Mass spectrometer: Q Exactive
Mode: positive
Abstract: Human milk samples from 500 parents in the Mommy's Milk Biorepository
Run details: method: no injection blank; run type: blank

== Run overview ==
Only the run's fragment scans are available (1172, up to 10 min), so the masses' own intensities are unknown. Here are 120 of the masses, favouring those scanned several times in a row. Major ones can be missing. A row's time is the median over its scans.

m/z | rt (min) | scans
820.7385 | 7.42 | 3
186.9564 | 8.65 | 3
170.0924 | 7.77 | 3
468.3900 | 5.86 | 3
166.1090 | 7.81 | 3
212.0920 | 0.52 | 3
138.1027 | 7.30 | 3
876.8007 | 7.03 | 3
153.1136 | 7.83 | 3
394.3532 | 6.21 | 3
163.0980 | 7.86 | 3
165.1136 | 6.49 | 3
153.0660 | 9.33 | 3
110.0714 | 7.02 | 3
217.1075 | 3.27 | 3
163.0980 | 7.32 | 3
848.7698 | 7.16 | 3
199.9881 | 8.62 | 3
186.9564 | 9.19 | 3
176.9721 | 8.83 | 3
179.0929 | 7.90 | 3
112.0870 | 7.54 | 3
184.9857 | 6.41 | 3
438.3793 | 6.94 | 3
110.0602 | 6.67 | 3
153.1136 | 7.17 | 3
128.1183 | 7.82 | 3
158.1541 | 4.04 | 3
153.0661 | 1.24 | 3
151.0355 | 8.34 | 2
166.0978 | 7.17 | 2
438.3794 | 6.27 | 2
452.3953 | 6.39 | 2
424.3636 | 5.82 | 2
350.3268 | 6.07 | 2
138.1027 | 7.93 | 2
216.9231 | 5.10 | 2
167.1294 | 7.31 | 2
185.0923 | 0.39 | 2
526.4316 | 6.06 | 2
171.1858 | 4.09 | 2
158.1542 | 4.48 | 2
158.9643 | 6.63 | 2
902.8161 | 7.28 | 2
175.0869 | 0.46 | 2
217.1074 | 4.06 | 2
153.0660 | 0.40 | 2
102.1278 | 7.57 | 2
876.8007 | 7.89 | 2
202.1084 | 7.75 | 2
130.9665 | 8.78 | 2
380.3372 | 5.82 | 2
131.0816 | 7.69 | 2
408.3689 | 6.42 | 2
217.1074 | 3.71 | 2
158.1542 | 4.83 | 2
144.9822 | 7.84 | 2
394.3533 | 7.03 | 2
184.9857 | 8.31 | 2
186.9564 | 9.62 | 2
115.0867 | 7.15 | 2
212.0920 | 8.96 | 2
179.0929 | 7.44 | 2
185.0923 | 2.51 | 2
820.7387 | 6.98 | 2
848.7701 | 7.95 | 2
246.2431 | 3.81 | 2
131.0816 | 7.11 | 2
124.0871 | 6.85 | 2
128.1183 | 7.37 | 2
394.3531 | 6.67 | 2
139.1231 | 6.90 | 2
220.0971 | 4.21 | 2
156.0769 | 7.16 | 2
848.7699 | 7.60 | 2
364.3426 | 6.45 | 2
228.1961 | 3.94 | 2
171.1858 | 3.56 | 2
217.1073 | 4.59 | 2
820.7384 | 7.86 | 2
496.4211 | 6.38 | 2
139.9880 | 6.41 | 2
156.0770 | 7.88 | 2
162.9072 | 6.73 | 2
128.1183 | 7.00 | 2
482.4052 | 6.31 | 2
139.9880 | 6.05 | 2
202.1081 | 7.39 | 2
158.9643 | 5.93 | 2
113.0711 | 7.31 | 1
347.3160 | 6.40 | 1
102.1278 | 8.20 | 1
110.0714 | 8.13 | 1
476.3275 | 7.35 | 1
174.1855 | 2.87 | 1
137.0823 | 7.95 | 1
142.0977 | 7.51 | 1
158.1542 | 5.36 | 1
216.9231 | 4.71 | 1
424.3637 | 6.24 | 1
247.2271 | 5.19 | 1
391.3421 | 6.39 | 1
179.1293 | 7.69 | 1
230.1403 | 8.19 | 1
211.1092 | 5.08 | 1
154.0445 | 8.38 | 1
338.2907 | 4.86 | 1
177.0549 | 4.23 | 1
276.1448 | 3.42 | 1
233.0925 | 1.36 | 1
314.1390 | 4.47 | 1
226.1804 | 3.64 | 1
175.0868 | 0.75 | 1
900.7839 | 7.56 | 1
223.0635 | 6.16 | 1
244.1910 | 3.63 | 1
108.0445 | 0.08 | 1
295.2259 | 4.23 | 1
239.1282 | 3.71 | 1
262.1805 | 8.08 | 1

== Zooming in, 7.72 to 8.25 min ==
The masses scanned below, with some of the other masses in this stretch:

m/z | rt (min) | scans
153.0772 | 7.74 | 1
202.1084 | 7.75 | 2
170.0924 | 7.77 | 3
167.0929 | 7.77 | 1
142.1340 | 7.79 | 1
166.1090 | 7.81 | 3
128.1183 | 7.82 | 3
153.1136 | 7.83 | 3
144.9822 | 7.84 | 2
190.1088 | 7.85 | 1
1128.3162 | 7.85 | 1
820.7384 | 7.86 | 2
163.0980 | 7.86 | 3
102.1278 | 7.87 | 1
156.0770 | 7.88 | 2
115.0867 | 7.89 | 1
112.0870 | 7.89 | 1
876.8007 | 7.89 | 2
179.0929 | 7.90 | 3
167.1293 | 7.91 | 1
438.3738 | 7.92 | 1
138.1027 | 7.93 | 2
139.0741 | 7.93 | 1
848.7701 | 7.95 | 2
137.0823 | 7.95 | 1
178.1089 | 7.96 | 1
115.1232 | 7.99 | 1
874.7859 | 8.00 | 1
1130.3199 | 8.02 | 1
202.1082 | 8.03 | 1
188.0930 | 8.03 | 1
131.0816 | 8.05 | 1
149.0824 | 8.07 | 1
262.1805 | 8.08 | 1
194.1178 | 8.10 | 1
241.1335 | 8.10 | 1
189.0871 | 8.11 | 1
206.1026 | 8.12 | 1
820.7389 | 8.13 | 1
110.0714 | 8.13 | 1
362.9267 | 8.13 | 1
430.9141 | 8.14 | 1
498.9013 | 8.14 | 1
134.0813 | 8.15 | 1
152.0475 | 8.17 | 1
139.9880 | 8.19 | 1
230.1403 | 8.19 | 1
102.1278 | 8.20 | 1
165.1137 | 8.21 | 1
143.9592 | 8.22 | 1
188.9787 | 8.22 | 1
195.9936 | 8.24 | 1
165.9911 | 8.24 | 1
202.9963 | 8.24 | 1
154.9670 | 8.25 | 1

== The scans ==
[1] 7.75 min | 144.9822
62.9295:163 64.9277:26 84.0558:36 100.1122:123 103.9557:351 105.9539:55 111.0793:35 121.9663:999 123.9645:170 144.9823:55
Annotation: Likely inorganic or metal-containing ion. (p = 0.80)

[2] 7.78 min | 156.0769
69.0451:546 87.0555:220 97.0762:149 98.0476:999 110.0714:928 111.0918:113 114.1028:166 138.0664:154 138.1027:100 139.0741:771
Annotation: Likely histidine, NC(Cc1c[nH]cn1)C(=O)O (C6H9N3O2, [M+H]+). (p = 0.76).
Possible structures for C6H9N3O2 [M+H]+ (probability): histidine, NC(Cc1c[nH]cn1)C(=O)O: 76%; none of these: 24%
Assigned peaks: 69.0451 = C3H5N2+ (C3H5NO2 lost); 87.0555 = C3H7N2O+ (C3H3NO lost); 97.0762 = C5H9N2+ (CHNO2 lost); 110.0714 = C5H8N3+ histidine immonium; 138.0664 = C6H8N3O+ (H2O lost); 139.0741 = C6H9N3O+•

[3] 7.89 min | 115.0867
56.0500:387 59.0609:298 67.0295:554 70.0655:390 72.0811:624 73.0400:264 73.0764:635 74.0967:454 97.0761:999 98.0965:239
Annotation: C5H11N2O+; most likely C5H10N2O as [M+H]+. No structure assigned. (p = 0.88).
Assigned peaks: 56.0500 = C3H6N+ (C2H5NO lost); 59.0609 = C2H7N2+ (C3H4O lost); 67.0295 = C3H3N2+; 70.0655 = C4H8N+ (CH3NO lost); 72.0811 = C4H10N+ (HNCO lost); 73.0400 = C2H5N2O+ (C3H6 lost); 73.0764 = C3H9N2+ (C2H2O lost); 97.0761 = C5H9N2+ (H2O lost)

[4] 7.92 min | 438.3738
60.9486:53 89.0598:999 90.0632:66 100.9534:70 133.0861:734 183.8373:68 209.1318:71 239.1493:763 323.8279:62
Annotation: Small ions: 133.0861 C6H13O3+, 89.0598 C4H9O2+. Often a marker: 133.0861 (polyethylene glycol unit), 89.0598 (polyethylene glycol unit); isomers are possible.

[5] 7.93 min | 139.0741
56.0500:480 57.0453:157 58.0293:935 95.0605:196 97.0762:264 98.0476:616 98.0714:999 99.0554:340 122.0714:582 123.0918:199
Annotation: Small ions: 122.0714 C6H8N3+, 99.0554 C4H7N2O+, 98.0714 C4H8N3+, 97.0762 C5H9N2+, 95.0605 C5H7N2+.

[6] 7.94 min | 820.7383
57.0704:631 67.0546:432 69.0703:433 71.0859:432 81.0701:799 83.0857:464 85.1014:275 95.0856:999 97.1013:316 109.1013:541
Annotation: C51H98NO6+; most likely C51H94O6 as [M+NH4]+. No structure assigned. (p = 0.78).
Assigned peaks: 57.0704 = C4H9+; 67.0546 = C5H7+; 69.0703 = C5H9+; 71.0859 = C5H11+; 81.0701 = C6H9+; 83.0857 = C6H11+; 85.1014 = C6H13+; 95.0856 = C7H11+; 97.1013 = C7H13+; 109.1013 = C8H13+

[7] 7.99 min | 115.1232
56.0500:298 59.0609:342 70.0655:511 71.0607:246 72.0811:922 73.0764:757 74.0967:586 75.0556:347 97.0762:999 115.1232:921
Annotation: Ion formula C6H15N2+; adduct and structure open. (p = 1.00). Class: Organonitrogen compounds.
Assigned peaks: 56.0500 = C3H6N+ (C3H9N lost); 59.0609 = C2H7N2+ (C4H8 lost); 70.0655 = C4H8N+ (C2H7N lost); 71.0607 = C3H7N2+ (C3H8 lost); 72.0811 = C4H10N+ (C2H5N lost); 73.0764 = C3H9N2+ (C3H6 lost); 74.0967 = C4H12N+ (C2H3N lost); 115.1232 = precursor

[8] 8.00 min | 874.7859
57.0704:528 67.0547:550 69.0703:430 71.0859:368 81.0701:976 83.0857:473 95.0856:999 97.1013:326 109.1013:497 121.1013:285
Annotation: Best ion formula, uncertain: C55H104NO6+.
Assigned peaks: 57.0704 = C4H9+; 67.0547 = C5H7+; 69.0703 = C5H9+; 71.0859 = C5H11+; 81.0701 = C6H9+; 83.0857 = C6H11+; 95.0856 = C7H11+; 97.1013 = C7H13+; 109.1013 = C8H13+; 121.1013 = C9H13+

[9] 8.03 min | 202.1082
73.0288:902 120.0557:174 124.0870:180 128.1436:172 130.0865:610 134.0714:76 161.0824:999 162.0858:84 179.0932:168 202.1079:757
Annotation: Ion formula C9H16NO4+; adduct and structure open. This scan alone may not settle the call.

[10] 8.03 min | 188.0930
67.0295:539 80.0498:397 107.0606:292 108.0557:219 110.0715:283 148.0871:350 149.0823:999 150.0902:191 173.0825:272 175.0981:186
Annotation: Formula candidates: C9H10N5+ 0.55. If C9H10N5+: assigned product ions: 149.0823 C7H9N4+, 148.0871 C8H10N3+, 110.0715 C5H8N3+, 108.0557 C5H6N3+, 107.0606 C6H7N2+, 80.0498 C5H6N+, 67.0295 C3H3N2+.

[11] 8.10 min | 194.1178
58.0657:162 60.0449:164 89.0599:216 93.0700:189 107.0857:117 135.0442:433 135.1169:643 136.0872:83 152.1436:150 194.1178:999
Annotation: Ion formula C11H16NO2+; adduct and structure open. This scan alone may not settle the call. (p = 0.97).
Assigned peaks: 58.0657 = C3H8N+ (C8H8O2 lost); 60.0449 = C2H6NO+ (C9H10O lost); 93.0700 = C7H9+ (C4H7NO2 lost); 107.0857 = C8H11+ (C3H5NO2 lost); 135.0442 = C8H7O2+ (C3H9N lost); 135.1169 = C10H15+ (CHNO2 lost); 194.1178 = precursor

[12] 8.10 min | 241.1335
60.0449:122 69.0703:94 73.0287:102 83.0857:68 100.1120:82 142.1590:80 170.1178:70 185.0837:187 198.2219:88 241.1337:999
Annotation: Best ion formula, uncertain: C15H17N2O+. This scan alone may not settle the call.

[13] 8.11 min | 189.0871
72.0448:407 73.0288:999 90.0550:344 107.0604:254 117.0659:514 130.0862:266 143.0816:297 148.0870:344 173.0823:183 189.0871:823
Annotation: Ion formula C7H13N2O4+; adduct and structure open. (p = 0.98). Class: Carboxylic acids and derivatives.
Assigned peaks: 72.0448 = C3H6NO+ (C4H7NO3 lost); 73.0288 = C3H5O2+ (C4H8N2O2 lost); 90.0550 = C3H8NO2+ (C4H5NO2 lost); 107.0604 = C6H7N2+; 117.0659 = C4H9N2O2+ (C3H4O2 lost); 130.0862 = C6H12NO2+ (CHNO2 lost); 143.0816 = C6H11N2O2+ (CH2O2 lost); 189.0871 = precursor

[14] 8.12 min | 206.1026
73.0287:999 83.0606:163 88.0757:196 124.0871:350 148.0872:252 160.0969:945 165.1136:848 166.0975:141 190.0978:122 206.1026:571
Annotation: Best ion formula, uncertain: C8H16NO5+. (p = 0.56).
Assigned peaks: 73.0287 = C3H5O2+ (C5H11NO3 lost); 88.0757 = C4H10NO+ (C4H6O4 lost); 160.0969 = C7H14NO3+ (CH2O2 lost); 206.1026 = precursor

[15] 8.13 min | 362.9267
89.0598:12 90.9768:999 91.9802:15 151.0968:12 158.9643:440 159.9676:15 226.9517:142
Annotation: Likely salt cluster ion. (p = 0.94)

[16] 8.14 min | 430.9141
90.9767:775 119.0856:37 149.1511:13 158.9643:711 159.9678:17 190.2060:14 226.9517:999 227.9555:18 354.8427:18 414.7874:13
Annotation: Likely salt cluster ion. (p = 0.80)

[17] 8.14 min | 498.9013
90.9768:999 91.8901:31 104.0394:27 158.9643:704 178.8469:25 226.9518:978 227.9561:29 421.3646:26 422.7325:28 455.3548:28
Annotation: Likely salt cluster ion. (p = 0.96)

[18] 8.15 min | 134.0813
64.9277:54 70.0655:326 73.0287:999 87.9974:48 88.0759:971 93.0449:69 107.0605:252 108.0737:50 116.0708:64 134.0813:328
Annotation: C5H12NO3+; most likely C5H11NO3 as [M+H]+. No structure assigned. (p = 0.98). Class: Carboxylic acids and derivatives.
Assigned peaks: 70.0655 = C4H8N+ (CH2O2 + H2O lost); 73.0287 = C3H5O2+ (C2H7NO lost); 88.0759 = C4H10NO+ (CH2O2 lost); 116.0708 = C5H10NO2+ (H2O lost); 134.0813 = precursor

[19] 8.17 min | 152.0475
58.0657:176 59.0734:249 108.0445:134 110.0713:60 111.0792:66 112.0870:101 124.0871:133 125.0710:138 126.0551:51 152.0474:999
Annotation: Ion formula C6H11KNO+; adduct and structure open. Another ion of the same compound would help confirm this.

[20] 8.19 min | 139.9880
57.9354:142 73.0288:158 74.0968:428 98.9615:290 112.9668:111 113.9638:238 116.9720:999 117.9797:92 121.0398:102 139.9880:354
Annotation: Likely inorganic or metal-containing ion. (p = 0.80)

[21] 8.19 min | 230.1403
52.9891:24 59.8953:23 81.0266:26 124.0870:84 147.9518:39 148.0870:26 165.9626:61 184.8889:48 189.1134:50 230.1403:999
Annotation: Ion formula C12H16N5+; adduct and structure open. This scan alone may not settle the call.

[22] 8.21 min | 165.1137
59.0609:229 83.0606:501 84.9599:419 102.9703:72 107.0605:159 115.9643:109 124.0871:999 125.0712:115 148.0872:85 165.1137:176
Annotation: Ion formula C8H13N4+; adduct and structure open. This scan alone may not settle the call. (p = 0.98).
Assigned peaks: 59.0609 = C2H7N2+ (C6H6N2 lost); 83.0606 = C4H7N2+ (C4H6N2 lost); 107.0605 = C6H7N2+ (C2H6N2 lost); 124.0871 = C6H10N3+ (C2H3N lost); 148.0872 = C8H10N3+ (NH3 lost); 165.1137 = precursor

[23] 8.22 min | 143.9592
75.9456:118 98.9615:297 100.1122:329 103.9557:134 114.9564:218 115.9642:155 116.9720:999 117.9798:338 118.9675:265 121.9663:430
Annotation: Likely inorganic or metal-containing ion. (p = 0.80)

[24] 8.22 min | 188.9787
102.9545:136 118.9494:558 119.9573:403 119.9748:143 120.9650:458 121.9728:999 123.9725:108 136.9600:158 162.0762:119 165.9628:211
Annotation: Likely inorganic or metal-containing ion. (p = 0.80)

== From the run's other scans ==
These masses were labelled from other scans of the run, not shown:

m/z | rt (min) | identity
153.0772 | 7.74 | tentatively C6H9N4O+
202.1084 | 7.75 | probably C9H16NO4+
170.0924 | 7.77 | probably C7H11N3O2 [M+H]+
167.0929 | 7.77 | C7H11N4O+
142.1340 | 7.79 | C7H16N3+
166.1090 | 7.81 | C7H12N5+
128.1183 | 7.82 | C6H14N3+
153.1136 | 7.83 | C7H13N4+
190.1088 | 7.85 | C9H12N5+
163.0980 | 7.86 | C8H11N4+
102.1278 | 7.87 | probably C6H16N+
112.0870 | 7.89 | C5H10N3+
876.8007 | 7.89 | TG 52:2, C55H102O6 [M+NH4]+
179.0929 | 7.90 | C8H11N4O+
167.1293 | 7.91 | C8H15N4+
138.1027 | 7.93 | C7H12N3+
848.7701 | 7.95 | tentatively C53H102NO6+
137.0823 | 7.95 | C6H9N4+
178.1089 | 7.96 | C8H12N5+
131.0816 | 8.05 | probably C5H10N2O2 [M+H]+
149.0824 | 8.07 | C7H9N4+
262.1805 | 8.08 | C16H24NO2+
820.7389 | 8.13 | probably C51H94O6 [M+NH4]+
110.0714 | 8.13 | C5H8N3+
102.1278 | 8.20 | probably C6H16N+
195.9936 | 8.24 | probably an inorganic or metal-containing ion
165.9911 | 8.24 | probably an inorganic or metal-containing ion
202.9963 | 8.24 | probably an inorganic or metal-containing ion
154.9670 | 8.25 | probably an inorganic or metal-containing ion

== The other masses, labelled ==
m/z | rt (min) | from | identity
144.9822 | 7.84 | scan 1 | probably an inorganic or metal-containing ion
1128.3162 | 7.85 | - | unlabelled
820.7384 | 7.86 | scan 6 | probably C51H94O6 [M+NH4]+
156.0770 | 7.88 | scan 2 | likely histidine, C6H9N3O2 [M+H]+
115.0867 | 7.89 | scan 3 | probably C5H10N2O [M+H]+
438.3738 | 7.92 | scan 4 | unlabelled
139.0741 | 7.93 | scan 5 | unlabelled
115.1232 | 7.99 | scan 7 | C6H15N2+
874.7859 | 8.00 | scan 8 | tentatively C55H104NO6+
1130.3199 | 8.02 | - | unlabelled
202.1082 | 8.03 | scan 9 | probably C9H16NO4+
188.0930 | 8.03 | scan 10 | unlabelled
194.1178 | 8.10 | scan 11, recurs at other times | probably C11H16NO2+ (perhaps background, or a peak's tail)
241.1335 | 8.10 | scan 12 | tentatively C15H17N2O+
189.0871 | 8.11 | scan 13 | C7H13N2O4+
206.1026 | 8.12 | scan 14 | tentatively C8H16NO5+
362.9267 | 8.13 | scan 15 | probably a salt cluster ion
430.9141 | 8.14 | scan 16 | probably a salt cluster ion
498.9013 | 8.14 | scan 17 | probably a salt cluster ion
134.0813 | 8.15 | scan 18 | probably C5H11NO3 [M+H]+
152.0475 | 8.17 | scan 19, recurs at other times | probably C6H11KNO+ (perhaps background, or a peak's tail)
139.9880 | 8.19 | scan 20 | probably an inorganic or metal-containing ion
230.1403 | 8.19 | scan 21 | probably C12H16N5+
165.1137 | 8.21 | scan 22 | probably C8H13N4+
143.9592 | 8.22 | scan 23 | probably an inorganic or metal-containing ion
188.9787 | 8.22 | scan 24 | probably an inorganic or metal-containing ion